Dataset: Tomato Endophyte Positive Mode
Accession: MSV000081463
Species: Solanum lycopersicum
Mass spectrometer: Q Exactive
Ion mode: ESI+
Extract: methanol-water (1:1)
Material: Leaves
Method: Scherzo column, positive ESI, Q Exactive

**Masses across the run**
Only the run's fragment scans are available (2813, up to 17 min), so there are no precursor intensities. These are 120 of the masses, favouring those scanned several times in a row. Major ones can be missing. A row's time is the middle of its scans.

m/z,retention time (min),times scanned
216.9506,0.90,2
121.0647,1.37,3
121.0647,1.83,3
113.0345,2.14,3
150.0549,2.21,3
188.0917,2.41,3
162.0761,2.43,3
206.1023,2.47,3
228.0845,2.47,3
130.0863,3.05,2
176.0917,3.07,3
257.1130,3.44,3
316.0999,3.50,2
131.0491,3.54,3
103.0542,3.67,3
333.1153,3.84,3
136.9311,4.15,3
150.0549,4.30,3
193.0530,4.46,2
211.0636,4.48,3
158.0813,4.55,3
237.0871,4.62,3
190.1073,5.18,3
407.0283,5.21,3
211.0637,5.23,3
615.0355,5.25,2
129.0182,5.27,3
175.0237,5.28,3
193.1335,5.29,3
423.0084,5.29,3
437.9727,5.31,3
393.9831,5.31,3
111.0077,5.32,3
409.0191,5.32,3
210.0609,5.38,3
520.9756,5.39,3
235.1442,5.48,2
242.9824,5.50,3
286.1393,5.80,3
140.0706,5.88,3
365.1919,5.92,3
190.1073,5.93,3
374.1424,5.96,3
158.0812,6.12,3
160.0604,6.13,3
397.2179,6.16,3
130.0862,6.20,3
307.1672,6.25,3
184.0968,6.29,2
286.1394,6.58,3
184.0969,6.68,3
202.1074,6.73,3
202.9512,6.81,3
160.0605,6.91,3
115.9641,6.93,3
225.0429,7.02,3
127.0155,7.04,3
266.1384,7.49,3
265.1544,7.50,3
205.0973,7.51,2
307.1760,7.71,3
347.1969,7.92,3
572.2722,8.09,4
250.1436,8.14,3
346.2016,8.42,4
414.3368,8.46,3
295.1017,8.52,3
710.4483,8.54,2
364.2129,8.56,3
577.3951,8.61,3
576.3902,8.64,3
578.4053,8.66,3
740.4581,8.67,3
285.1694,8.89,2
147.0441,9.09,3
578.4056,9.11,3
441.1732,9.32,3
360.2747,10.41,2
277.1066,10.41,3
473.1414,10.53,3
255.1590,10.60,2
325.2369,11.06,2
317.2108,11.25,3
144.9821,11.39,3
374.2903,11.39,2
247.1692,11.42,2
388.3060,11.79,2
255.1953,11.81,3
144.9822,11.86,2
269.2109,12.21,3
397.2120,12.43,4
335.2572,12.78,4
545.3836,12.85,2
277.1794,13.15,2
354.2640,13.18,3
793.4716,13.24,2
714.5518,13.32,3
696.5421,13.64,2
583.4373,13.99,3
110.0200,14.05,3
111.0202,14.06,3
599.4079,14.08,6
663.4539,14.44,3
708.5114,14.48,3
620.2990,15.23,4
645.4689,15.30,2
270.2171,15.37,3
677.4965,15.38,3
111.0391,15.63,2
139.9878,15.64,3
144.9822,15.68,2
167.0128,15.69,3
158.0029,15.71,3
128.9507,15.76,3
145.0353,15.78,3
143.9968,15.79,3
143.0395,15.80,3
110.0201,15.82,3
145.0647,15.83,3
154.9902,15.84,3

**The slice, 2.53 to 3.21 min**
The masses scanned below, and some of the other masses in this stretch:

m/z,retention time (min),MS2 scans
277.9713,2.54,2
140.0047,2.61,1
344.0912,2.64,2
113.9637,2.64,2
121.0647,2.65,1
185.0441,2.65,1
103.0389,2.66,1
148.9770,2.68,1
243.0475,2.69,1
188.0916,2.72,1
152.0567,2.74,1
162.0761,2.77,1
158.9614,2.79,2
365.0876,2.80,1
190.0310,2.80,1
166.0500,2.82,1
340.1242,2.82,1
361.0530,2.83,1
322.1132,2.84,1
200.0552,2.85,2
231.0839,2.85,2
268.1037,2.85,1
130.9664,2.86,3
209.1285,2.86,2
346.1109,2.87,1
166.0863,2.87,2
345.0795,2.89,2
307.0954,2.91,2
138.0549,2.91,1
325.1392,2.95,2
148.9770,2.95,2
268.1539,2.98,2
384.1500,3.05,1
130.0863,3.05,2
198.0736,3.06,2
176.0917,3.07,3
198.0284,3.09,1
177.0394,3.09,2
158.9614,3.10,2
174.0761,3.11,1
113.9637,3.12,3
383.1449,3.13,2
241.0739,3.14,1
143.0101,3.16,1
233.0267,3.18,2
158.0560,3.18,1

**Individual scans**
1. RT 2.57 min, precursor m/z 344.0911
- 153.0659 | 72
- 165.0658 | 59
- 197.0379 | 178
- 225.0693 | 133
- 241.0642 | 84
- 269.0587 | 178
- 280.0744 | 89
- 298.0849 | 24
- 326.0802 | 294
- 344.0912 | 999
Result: Ion C13H18N3O6S+, likely [M+H]+ of C13H17N3O6S; structure open. Confidence 0.72.
Peak formulas, by exact mass:
153.0659 C7H9N2O2+
165.0658 C8H9N2O2+
197.0379 C8H9N2O2S+
225.0693 C10H13N2O2S+
241.0642 C10H13N2O3S+
269.0587 C11H13N2O4S+ loss of C2H5NO2
280.0744 C12H14N3O3S+ loss of CH2O2 + H2O
298.0849 C12H16N3O4S+ loss of CH2O2
326.0802 C13H16N3O5S+ loss of H2O
344.0912 precursor

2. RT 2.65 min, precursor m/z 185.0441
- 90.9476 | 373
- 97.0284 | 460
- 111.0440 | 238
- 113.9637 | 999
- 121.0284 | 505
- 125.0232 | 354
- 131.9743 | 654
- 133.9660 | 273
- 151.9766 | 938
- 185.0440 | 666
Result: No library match. Formula: undetermined. Losses from the precursor: C2H4O2 to 125.0232, CH2O2 + H2O to 121.0284, C2H2O3 to 111.0440. Low-mass fragments fit 125.0232 C6H5O3+, 111.0440 C6H7O2+, 97.0284 C5H5O2+.

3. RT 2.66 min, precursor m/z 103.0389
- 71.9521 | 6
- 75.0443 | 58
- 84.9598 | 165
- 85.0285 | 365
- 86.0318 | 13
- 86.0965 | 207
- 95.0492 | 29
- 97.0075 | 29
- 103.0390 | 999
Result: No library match. Formula: undetermined. Losses from the precursor: H2O to 85.0285, CO to 75.0443. Low-mass fragments fit 85.0285 C4H5O2+, 75.0443 C3H7O2+.

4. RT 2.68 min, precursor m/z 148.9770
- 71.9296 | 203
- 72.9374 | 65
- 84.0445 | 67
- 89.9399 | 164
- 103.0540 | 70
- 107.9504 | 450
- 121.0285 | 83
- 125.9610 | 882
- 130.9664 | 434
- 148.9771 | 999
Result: Probably not a sample metabolite as such: iron adduct ion, FeC2H7NO3+. Confidence 0.97.

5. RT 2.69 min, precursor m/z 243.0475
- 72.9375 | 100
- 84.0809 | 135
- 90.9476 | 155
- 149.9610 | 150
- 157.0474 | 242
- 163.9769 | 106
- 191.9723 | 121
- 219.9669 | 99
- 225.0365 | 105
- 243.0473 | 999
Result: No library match. Formula: undetermined. Losses from the precursor: H2O to 225.0365, C3H2O3 to 157.0474.

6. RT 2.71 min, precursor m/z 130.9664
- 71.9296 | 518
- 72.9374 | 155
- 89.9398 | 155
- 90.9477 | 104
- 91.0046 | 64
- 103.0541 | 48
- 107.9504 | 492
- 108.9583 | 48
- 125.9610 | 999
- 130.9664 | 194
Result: Likely inorganic or metal-containing ion. Confidence 0.80.

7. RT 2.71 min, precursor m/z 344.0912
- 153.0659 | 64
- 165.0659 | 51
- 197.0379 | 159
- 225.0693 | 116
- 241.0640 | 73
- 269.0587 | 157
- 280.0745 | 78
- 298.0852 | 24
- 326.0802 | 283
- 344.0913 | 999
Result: Ion C13H18N3O6S+, likely [M+H]+ of C13H17N3O6S; structure open. Confidence 0.72.
Peak formulas, by exact mass:
153.0659 C7H9N2O2+
165.0659 C8H9N2O2+
197.0379 C8H9N2O2S+
225.0693 C10H13N2O2S+
241.0640 C10H13N2O3S+
269.0587 C11H13N2O4S+ loss of C2H5NO2
280.0745 C12H14N3O3S+ loss of CH2O2 + H2O
298.0852 C12H16N3O4S+ loss of CH2O2
326.0802 C13H16N3O5S+ loss of H2O
344.0913 precursor

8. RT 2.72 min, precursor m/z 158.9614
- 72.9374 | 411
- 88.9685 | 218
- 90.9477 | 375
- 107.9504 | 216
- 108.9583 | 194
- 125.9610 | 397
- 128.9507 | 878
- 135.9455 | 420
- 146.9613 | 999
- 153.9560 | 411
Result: Likely salt cluster ion. Confidence 0.80.

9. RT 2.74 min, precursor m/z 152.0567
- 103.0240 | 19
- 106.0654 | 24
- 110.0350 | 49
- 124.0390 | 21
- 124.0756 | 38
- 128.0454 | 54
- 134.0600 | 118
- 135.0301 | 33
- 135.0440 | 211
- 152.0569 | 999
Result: Ion formula C5H6N5O+; adduct and structure open.

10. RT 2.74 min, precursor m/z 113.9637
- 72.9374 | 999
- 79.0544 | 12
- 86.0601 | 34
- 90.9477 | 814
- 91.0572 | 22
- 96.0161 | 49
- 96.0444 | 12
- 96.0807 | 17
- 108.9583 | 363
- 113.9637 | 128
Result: Probably not a sample metabolite as such: iron adduct ion, FeC2H4NO+. Confidence 0.97.

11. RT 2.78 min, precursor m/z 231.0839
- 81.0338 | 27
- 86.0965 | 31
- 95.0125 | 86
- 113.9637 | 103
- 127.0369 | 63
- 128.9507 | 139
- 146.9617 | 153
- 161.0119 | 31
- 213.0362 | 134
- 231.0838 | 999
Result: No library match. Formula: undetermined. Low-mass fragments fit 81.0338 C5H5O+.

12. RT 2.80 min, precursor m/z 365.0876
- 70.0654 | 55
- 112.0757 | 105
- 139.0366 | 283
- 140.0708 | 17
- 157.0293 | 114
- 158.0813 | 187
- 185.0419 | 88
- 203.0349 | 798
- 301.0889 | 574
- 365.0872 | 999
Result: Ion C12H22NaO9S+, likely [M+Na]+ of C12H22O9S; structure open. Confidence 0.95. Class: Fatty Acyls.
Peak formulas, by exact mass:
139.0366 C5H8NaO3+
203.0349 C6H12NaO4S+
301.0889 C11H18NaO8+ loss of CH4OS
365.0872 precursor
Possible structures for C12H22O9S [M+Na]+ (probability):
C[S+]([O-])CCCC(OC1OC(CO)C(O)C(O)C1O)C(=O)O (in silico): 11%
none of these: 89%

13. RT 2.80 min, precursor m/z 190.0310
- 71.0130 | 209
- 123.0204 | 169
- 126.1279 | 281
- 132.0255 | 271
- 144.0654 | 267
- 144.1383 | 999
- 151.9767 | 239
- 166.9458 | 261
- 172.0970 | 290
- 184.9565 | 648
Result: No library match. Formula: undetermined.

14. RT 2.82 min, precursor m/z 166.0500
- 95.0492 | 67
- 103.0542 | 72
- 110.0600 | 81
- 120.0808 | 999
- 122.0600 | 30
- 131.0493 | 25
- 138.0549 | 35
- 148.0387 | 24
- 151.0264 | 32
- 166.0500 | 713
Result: Ion formula C8H8NO3+; adduct and structure open. A better scan would help confirm this. Much of the strong signal is not assigned to this ion.

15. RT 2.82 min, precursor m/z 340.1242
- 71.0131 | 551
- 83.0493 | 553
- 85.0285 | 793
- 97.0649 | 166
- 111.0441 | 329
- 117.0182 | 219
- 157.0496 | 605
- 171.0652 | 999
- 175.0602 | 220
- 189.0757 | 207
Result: Ion C12H22NO10+, likely [M+NH4]+ of C12H18O10; structure open. Confidence 0.76.
Peak formulas, by exact mass:
71.0131 C3H3O2+
83.0493 C5H7O+
85.0285 C4H5O2+
97.0649 C6H9O+
111.0441 C6H7O2+
117.0182 C4H5O4+
157.0496 C7H9O4+
171.0652 C8H11O4+
175.0602 C7H11O5+
189.0757 C8H13O5+
Possible structures for C12H18O10 [M+NH4]+ (probability):
Lepidimoic acid, CC1OC(O)C(OC2OC(C(=O)O)=CC(O)C2O)C(O)C1O: 17%
CC(O)C(O)C(O)C(C=O)OC1OC(C(=O)O)=CC(O)C1O: 3%
none of these: 80%

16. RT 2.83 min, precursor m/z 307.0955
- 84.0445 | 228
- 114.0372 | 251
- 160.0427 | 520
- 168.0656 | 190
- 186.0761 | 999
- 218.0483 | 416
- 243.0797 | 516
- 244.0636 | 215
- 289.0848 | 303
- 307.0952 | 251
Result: Best ion formula, uncertain: C11H19N2O6S+. Confidence 0.52.
Peak formulas, by exact mass:
84.0445 C4H6NO+
114.0372 C5H8NS+
160.0427 C6H10NO2S+
168.0656 C8H10NO3+
186.0761 C8H12NO4+
218.0483 C8H12NO4S+ loss of C3H7NO2
243.0797 C10H15N2O3S+ loss of CH2O2 + H2O
244.0636 C10H14NO4S+ loss of CH5NO2
289.0848 C11H17N2O5S+ loss of H2O
307.0952 precursor

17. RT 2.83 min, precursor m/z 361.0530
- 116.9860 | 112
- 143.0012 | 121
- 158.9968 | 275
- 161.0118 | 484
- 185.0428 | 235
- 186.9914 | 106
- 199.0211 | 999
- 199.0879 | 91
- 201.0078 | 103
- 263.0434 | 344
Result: Appears at about the same time as scan 15, and the two masses fit one molecule, C12H18O10, as [M+NH4]+ there and [M+K]+ here. The ion is then C12H18KO10+.

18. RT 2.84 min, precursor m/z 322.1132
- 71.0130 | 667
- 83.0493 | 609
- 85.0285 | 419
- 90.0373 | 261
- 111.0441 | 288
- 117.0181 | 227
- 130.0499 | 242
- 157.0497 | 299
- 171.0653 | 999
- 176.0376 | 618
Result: Ion formula C12H20NO9+; adduct and structure open. Confidence 0.97.
Peak formulas, by exact mass:
71.0130 C3H3O2+
83.0493 C5H7O+
85.0285 C4H5O2+
111.0441 C6H7O2+
117.0181 C4H5O4+
157.0497 C7H9O4+
171.0653 C8H11O4+

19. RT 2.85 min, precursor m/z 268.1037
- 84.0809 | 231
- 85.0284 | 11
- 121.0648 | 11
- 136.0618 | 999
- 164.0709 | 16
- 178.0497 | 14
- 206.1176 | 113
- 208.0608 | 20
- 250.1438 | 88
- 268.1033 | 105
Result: Tentatively Adenosine, Nc1ncnc2c1ncn2C1OC(CO)C(O)C1O (C10H13N5O4, [M+H]+). Confidence 0.52.
Peak formulas, by exact mass:
84.0809 C5H10N+
136.0618 C5H6N5+
268.1033 precursor
Possible structures for C10H13N5O4 [M+H]+ (probability):
Adenosine, Nc1ncnc2c1ncn2C1OC(CO)C(O)C1O: 52%
none of these: 48%

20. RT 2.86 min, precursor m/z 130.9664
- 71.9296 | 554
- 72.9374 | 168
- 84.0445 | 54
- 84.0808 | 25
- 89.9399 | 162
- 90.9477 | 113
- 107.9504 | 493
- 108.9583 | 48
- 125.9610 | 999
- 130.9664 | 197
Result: Likely inorganic or metal-containing ion. Confidence 0.80.

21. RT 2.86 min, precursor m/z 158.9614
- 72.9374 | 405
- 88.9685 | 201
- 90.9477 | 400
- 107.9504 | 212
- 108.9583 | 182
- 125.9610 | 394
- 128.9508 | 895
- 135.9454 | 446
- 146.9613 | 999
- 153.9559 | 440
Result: Likely salt cluster ion. Confidence 0.80.

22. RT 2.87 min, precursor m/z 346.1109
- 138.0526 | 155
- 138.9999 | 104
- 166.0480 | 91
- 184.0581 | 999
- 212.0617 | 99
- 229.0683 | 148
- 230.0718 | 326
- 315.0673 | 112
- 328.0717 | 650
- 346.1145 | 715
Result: Ion C12H21NNaO9+, likely [M+Na]+ of C12H21NO9; structure open. Confidence 0.91.
Peak formulas, by exact mass:
138.0526 C5H9NNaO2+
138.9999 C4H4NaO4+
166.0480 C6H9NNaO3+
184.0581 C6H11NNaO4+
229.0683 C8H14NaO6+
346.1145 precursor

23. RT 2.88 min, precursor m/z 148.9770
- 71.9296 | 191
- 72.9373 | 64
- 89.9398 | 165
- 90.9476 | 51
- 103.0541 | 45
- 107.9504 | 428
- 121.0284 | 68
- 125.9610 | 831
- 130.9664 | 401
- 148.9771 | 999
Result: Probably not a sample metabolite as such: iron adduct ion, FeC2H7NO3+. Confidence 0.97.

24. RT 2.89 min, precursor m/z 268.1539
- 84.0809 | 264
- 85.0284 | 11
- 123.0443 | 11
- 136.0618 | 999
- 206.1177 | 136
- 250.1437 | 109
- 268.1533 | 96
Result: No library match. Formula: undetermined. Losses from the precursor: H2O to 250.1437. Low-mass fragments fit 136.0618 C5H6N5+, 84.0809 C5H10N+.

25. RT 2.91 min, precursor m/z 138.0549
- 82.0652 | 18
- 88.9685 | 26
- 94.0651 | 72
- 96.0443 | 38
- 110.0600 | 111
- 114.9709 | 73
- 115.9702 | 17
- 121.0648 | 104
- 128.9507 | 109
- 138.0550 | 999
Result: Ion formula C7H8NO2+; adduct and structure open.

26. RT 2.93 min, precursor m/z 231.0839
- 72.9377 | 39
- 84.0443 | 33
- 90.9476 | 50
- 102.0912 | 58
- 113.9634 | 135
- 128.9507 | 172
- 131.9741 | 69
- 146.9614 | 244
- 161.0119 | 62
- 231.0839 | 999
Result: Best ion formula, uncertain: C8H16NaO6+. Another ion of the same compound would help confirm this.

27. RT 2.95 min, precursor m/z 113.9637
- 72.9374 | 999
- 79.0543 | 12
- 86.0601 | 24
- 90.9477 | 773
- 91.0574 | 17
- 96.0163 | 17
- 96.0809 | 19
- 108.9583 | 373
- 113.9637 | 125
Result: Probably not a sample metabolite as such: iron adduct ion, FeC2H4NO+. Confidence 0.97.

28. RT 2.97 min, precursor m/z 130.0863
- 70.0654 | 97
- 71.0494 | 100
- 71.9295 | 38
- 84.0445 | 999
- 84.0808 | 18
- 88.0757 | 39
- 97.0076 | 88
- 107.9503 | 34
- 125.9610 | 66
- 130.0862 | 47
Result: Ion C6H12NO2+, likely [M+H]+ of C6H11NO2; structure open. Confidence 0.79.
Peak formulas, by exact mass:
70.0654 C4H8N+ loss of C2H4O2
71.0494 C4H7O+ loss of C2H5NO
84.0445 C4H6NO+ loss of C2H6O
130.0862 precursor
Possible structures for C6H11NO2 [M+H]+ (probability):
4-Acetamidobutanal, CC(=O)NCCCC=O: 15%
none of these: 85%

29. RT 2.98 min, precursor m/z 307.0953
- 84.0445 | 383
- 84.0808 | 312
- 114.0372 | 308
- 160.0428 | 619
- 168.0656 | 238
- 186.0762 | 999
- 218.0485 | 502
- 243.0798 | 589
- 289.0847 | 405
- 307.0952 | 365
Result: Best ion formula, uncertain: C11H19N2O6S+. Confidence 0.52.
Peak formulas, by exact mass:
84.0445 C4H6NO+
84.0808 C5H10N+
114.0372 C5H8NS+
160.0428 C6H10NO2S+
168.0656 C8H10NO3+
186.0762 C8H12NO4+
218.0485 C8H12NO4S+ loss of C3H7NO2
243.0798 C10H15N2O3S+ loss of CH2O2 + H2O
289.0847 C11H17N2O5S+ loss of H2O
307.0952 precursor

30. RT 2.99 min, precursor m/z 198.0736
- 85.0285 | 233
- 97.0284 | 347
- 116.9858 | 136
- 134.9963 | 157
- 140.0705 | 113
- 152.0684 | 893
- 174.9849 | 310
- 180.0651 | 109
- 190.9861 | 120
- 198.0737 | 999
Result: Ion C7H13NNaO4+, likely [M+Na]+ of C7H13NO4; structure open. Confidence 0.72.
Peak formulas, by exact mass:
85.0285 C4H5O2+
97.0284 C5H5O2+
140.0705 C7H10NO2+
152.0684 C6H11NNaO2+ loss of CH2O2
198.0737 precursor
Possible structures for C7H13NO4 [M+Na]+ (probability):
2-aminoheptanedioic acid, NC(CCCCC(=O)O)C(=O)O: 11%
2-[[(1R)-1-carboxyethyl]amino]butanoic acid, CCC(NC(C)C(=O)O)C(=O)O: 3%
none of these: 86%

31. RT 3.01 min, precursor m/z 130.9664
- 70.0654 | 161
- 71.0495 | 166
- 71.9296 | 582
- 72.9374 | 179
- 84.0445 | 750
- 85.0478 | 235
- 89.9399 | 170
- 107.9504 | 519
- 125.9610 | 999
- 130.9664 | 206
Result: Probably not a sample metabolite as such: iron adduct ion, FeC2H5NO2+. Confidence 0.97.

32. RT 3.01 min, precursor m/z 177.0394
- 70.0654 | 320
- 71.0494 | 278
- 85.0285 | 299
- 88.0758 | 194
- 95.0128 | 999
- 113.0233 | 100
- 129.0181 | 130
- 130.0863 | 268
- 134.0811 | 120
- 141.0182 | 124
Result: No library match. Formula: undetermined. Losses from the precursor: 2 H2O to 141.0182. Low-mass fragments fit 113.0233 C5H5O3+, 85.0285 C4H5O2+, 71.0494 C4H7O+.

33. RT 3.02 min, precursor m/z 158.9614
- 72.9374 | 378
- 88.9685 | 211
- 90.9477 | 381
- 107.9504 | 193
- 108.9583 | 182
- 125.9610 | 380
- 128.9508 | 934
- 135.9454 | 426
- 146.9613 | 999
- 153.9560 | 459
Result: Likely salt cluster ion. Confidence 0.80.

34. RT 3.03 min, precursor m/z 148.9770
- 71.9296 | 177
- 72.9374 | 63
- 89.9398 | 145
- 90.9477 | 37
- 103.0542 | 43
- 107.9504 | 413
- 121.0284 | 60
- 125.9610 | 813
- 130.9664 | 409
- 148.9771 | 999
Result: Probably not a sample metabolite as such: iron adduct ion, FeC2H7NO3+. Confidence 0.97.

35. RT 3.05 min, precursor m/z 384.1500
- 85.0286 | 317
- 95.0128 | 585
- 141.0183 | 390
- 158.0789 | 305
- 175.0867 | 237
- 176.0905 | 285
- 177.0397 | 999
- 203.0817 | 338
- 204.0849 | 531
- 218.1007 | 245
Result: Best ion formula, uncertain: C14H26NO11+. A better scan would help confirm this. Confidence 0.82.
Peak formulas, by exact mass:
85.0286 C4H5O2+
95.0128 C5H3O2+
141.0183 C6H5O4+
177.0397 C6H9O6+

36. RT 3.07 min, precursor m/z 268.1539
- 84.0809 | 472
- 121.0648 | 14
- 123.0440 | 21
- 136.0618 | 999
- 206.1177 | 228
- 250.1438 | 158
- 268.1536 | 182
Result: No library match. Formula: undetermined. Losses from the precursor: H2O to 250.1438. Low-mass fragments fit 136.0618 C5H6N5+, 84.0809 C5H10N+.

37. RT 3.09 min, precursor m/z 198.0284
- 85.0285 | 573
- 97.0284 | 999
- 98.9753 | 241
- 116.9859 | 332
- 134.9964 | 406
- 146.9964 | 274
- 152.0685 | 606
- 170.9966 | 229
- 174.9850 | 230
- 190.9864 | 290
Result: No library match. Formula: undetermined.

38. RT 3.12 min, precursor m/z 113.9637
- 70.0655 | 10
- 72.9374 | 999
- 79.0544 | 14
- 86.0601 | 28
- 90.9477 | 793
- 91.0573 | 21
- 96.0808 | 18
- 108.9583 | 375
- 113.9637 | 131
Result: Probably not a sample metabolite as such: iron adduct ion, FeC2H4NO+. Confidence 0.97.

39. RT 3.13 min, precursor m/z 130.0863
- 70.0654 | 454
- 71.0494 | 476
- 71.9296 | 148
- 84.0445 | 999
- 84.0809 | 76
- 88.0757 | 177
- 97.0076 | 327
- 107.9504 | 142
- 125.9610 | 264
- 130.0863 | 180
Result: Ion C6H12NO2+, likely [M+H]+ of C6H11NO2; structure open. Confidence 0.80.
Peak formulas, by exact mass:
70.0654 C4H8N+ loss of C2H4O2
71.0494 C4H7O+ loss of C2H5NO
84.0445 C4H6NO+ loss of C2H6O
84.0809 C5H10N+ loss of CH2O2
88.0757 C4H10NO+ loss of C2H2O
130.0863 precursor
Possible structures for C6H11NO2 [M+H]+ (probability):
4-Acetamidobutanal, CC(=O)NCCCC=O: 15%
none of these: 85%

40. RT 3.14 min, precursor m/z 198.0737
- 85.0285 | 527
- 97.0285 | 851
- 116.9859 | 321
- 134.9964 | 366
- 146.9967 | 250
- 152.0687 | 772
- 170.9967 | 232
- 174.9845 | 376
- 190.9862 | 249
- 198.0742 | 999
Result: Ion C7H13NNaO4+, likely [M+Na]+ of C7H13NO4; structure open.

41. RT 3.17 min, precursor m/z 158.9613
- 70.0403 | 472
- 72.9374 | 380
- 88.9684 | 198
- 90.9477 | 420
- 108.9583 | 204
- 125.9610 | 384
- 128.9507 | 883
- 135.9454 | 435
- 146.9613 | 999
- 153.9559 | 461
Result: Likely salt cluster ion. Confidence 0.80.

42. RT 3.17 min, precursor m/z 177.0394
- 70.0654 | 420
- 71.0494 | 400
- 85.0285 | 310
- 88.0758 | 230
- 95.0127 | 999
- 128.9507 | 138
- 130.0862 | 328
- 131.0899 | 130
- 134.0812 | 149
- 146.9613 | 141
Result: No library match. Formula: undetermined. Low-mass fragments fit 85.0285 C4H5O2+, 71.0494 C4H7O+.

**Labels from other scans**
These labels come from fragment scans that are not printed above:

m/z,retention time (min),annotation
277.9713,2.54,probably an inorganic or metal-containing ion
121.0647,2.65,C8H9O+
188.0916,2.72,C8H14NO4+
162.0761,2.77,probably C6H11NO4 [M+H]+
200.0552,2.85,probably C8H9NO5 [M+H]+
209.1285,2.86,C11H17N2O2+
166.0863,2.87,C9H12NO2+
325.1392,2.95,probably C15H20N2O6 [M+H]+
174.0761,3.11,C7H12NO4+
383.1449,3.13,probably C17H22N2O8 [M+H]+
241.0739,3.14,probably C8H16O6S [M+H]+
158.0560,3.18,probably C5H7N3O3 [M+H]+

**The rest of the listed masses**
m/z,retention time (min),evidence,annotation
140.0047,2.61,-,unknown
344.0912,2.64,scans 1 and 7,probably C13H17N3O6S [M+H]+
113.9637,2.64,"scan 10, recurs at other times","probably an iron adduct ion (perhaps background, or a peak's tail)"
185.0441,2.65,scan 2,unknown
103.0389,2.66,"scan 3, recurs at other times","unknown (perhaps background, or a peak's tail)"
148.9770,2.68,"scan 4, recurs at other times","probably an iron adduct ion (perhaps background, or a peak's tail)"
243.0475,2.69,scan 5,unknown
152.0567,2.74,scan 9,probably C5H6N5O+
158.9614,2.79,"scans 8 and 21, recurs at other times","probably a salt cluster ion (perhaps background, or a peak's tail)"
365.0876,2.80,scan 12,probably C12H22O9S [M+Na]+
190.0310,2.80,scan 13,unknown
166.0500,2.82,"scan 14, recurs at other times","probably C8H8NO3+ (the spectrum may be mixed) (perhaps background, or a peak's tail)"
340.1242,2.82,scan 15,probably C12H18O10 [M+NH4]+
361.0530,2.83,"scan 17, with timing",probably [M+K]+ of the molecule that gives 340.1242 (C12H18O10)
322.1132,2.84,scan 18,C12H20NO9+
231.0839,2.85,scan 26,tentatively C8H16NaO6+
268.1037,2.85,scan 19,"tentatively Adenosine, C10H13N5O4 [M+H]+"
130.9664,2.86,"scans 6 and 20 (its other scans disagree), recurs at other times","probably an inorganic or metal-containing ion (perhaps background, or a peak's tail)"
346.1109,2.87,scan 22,probably C12H21NO9 [M+Na]+
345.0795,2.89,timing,probably [M+Na]+ of the molecule that gives 340.1242 (C12H18O10)
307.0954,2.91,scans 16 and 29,tentatively C11H19N2O6S+
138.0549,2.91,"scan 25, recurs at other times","probably C7H8NO2+ (perhaps background, or a peak's tail)"
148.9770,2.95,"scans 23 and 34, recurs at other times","probably an iron adduct ion (perhaps background, or a peak's tail)"
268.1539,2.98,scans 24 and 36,unknown
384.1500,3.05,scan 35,tentatively C14H26NO11+
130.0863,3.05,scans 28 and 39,probably C6H11NO2 [M+H]+
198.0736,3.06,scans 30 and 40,probably C7H13NO4 [M+Na]+
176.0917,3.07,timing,probably [M+H]+ of the molecule that gives 198.0736 (C7H13NO4)
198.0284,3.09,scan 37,unknown
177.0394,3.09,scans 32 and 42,unknown
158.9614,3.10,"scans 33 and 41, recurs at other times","probably a salt cluster ion (perhaps background, or a peak's tail)"
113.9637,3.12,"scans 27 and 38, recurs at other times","probably an iron adduct ion (perhaps background, or a peak's tail)"
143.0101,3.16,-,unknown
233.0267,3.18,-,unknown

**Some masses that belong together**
- At 2.82 min, 3 masses probably come from one molecule, C12H18O10: 340.1242 [M+NH4]+, 345.0795 [M+Na]+ and 361.0530 [M+K]+.
- At 3.06 min, 2 masses probably come from one molecule, C7H13NO4: 198.0736 [M+Na]+ and 176.0917 [M+H]+.